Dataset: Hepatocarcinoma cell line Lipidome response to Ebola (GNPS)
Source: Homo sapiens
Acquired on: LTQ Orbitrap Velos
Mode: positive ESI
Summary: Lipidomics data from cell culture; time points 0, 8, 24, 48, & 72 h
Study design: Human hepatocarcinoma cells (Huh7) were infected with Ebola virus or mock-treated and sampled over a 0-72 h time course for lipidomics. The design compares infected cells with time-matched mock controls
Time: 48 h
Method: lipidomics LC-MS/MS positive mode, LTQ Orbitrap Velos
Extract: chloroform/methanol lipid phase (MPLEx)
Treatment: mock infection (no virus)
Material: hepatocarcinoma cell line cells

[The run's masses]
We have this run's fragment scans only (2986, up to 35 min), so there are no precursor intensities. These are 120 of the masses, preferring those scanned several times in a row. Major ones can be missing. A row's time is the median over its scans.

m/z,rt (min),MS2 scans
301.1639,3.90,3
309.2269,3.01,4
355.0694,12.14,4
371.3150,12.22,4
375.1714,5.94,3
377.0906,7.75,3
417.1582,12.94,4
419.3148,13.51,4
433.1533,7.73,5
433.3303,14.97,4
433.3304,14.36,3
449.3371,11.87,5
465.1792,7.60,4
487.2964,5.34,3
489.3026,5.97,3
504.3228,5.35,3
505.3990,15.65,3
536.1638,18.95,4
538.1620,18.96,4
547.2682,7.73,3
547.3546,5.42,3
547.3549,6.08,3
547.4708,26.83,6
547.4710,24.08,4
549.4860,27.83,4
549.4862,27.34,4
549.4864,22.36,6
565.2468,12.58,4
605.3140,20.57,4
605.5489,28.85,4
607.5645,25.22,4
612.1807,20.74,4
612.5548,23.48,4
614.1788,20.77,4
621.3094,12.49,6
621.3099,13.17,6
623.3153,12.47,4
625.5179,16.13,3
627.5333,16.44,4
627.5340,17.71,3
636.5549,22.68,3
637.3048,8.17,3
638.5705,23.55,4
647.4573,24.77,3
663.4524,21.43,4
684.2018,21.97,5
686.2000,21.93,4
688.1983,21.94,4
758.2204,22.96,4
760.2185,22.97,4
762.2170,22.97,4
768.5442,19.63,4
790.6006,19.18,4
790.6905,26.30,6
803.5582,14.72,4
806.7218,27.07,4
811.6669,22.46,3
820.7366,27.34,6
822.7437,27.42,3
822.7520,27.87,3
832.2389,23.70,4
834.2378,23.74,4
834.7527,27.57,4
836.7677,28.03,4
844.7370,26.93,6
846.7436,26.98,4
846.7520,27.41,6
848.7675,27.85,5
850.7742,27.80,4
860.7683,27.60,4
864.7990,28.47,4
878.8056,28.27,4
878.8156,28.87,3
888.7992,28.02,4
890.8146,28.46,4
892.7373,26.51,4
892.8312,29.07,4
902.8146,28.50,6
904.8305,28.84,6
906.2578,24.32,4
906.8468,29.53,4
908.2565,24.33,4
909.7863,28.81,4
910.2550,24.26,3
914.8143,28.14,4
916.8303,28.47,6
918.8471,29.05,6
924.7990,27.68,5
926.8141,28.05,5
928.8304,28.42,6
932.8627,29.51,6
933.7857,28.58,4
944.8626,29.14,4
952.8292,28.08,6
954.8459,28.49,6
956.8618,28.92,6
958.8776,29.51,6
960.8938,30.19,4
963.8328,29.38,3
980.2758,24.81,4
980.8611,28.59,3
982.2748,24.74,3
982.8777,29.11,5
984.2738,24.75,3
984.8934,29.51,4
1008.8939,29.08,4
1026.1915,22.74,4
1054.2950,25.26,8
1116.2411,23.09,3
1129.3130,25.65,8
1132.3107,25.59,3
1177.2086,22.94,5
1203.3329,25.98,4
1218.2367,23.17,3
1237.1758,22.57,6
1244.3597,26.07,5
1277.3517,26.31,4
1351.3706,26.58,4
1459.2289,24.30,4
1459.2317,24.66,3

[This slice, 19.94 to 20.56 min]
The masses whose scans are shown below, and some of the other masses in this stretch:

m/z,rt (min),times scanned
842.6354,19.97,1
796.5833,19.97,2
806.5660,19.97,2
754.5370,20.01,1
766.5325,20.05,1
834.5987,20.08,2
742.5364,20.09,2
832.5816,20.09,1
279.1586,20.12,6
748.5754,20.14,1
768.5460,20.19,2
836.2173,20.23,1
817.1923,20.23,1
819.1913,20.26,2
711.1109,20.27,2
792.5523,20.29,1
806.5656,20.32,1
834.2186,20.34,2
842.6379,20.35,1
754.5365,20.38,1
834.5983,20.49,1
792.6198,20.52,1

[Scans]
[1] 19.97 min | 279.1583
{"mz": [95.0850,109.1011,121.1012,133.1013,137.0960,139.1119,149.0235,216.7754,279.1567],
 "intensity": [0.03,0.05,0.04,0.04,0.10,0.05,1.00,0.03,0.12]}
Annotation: [M+H]+ of C16H22O4; a weak lead is Dibutyl phthalate, CCCCOC(=O)c1ccccc1C(=O)OCCCC or something close to it. Likely class: Benzene and substituted derivatives.
Assigned peaks:
109.1011 C8H13+
137.0960 C9H13O+
139.1119 C9H15O+
149.0235 C8H5O3+
279.1567 C16H23O4+ precursor

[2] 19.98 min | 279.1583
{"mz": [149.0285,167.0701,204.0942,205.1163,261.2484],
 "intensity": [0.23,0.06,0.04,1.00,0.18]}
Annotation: Tentative composition C16H23O4+. Some main peaks are unassigned, so the spectrum may be mixed.

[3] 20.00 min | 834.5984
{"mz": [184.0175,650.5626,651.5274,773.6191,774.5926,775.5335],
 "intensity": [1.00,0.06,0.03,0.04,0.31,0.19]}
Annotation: Tentative composition C48H85NO8P+. This scan alone may not settle the call.

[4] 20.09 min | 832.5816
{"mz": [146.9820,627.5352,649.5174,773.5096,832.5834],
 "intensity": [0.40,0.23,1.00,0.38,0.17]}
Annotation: A weak lead: PC 38:4, C46H84NO8P, [M+Na]+.
Assigned peaks:
146.9820 C2H5NaO4P+
627.5352 C41H71O4+
773.5096 C43H75NaO8P+ loss of C3H9N
832.5834 C46H84NNaO8P+ precursor

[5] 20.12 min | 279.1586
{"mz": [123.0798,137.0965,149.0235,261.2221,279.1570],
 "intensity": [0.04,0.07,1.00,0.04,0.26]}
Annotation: [M+H]+ of C16H22O4; a weak lead is Dibutyl phthalate, CCCCOC(=O)c1ccccc1C(=O)OCCCC or something close to it. Likely class: Benzene and substituted derivatives.
Assigned peaks:
123.0798 C8H11O+
137.0965 C9H13O+
149.0235 C8H5O3+
279.1570 C16H23O4+ precursor

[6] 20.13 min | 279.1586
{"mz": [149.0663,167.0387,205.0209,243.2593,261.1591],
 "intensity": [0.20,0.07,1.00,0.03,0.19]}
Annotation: The ion is C16H23O4+. This scan alone may not settle the call. Some main peaks are unassigned, so the spectrum may be mixed.

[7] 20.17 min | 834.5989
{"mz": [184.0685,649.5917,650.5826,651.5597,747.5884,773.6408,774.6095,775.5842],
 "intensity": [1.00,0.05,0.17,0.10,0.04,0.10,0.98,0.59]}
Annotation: Tentative composition C48H85NO8P+.

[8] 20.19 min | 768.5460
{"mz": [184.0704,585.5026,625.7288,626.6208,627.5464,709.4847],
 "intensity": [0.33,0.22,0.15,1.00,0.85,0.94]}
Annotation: Tentative composition C43H77NO8P+. The selected precursor is its M+2 isotope peak.

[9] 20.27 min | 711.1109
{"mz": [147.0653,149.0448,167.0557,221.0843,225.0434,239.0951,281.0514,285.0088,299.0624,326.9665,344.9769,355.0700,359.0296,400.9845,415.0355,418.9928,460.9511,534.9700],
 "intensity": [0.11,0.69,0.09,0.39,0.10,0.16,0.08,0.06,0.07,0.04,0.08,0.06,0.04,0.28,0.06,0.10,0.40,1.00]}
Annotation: Likely siloxane background ion.

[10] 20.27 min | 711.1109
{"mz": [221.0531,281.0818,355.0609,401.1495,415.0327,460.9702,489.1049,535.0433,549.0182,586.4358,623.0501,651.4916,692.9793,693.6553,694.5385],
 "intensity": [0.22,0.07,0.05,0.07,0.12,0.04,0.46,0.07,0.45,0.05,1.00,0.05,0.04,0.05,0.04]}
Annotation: Likely siloxane background ion. This scan alone may not settle the call.

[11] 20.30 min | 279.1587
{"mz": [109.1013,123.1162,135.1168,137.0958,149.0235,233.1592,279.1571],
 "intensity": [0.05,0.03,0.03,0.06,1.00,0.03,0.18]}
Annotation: [M+H]+ of C16H22O4; a weak lead is Dibutyl phthalate, CCCCOC(=O)c1ccccc1C(=O)OCCCC or something close to it.
Assigned peaks:
109.1013 C8H13+
137.0958 C9H13O+
149.0235 C8H5O3+
279.1571 C16H23O4+ precursor

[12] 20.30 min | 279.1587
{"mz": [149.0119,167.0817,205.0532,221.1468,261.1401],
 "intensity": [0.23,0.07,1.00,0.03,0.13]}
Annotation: The ion is C16H23O4+. This scan alone may not settle the call. Some main peaks are unassigned, so the spectrum may be mixed.

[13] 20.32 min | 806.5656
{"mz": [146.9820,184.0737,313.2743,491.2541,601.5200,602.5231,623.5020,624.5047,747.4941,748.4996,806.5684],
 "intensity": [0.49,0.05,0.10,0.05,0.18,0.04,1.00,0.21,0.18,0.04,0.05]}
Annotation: Tentative composition C44H82NNaO8P+. Likely class: Glycerophospholipids.
Assigned peaks:
146.9820 C2H5NaO4P+
313.2743 C19H37O3+
491.2541 C25H41NaO6P+
601.5200 C39H69O4+
747.4941 C41H73NaO8P+ loss of C3H9N
806.5684 C44H82NNaO8P+ precursor

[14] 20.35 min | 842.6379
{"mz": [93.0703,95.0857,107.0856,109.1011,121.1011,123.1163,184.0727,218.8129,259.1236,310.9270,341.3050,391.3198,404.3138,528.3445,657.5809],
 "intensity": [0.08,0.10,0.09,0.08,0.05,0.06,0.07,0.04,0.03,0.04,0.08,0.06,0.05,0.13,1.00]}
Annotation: By mass alone: 123.1163 C9H15+, 121.1011 C9H13+, 109.1011 C8H13+, 107.0856 C8H11+, 95.0857 C7H11+, 93.0703 C7H9+.

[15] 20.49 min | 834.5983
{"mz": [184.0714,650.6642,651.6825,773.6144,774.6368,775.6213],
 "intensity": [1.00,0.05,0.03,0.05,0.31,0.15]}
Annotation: Tentative composition C48H85NO8P+. This scan alone may not settle the call.

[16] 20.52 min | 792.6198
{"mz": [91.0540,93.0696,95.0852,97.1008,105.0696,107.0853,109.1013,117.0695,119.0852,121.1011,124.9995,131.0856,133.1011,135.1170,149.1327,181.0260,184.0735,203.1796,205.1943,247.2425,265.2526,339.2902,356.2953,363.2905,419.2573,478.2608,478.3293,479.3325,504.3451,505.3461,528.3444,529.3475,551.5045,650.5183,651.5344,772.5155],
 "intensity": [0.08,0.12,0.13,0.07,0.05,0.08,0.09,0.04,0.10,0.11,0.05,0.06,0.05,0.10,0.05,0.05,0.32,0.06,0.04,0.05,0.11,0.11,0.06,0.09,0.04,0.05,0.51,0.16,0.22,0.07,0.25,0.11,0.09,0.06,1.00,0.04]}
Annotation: By mass alone: 135.1170 C10H15+, 133.1011 C10H13+, 131.0856 C10H11+, 121.1011 C9H13+, 119.0852 C9H11+, 109.1013 C8H13+, 107.0853 C8H11+, 105.0696 C8H9+, 97.1008 C7H13+, 95.0852 C7H11+, 93.0696 C7H9+, 91.0540 C7H7+.

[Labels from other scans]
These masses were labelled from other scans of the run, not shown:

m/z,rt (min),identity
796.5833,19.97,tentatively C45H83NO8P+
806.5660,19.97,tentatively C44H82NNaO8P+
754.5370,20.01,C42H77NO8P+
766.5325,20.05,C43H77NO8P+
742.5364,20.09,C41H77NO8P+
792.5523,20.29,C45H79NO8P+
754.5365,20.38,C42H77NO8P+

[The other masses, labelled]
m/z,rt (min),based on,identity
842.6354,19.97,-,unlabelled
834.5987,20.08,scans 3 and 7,tentatively C48H85NO8P+
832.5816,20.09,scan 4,"tentatively PC 38:4, C46H84NO8P [M+Na]+"
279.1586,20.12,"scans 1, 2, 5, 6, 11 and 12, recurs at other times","tentatively Dibutyl phthalate or an isomer, C16H22O4 [M+H]+, usually a lab contaminant (perhaps background, or a peak's tail)"
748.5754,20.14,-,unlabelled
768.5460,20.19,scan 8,perhaps an isotope peak of C43H77NO8P+
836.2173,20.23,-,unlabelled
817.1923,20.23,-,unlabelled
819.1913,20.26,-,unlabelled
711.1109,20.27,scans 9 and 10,probably a siloxane background ion
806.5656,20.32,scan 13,tentatively C44H82NNaO8P+
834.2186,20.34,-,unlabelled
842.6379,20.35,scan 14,unlabelled
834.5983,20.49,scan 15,tentatively C48H85NO8P+
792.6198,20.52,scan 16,unlabelled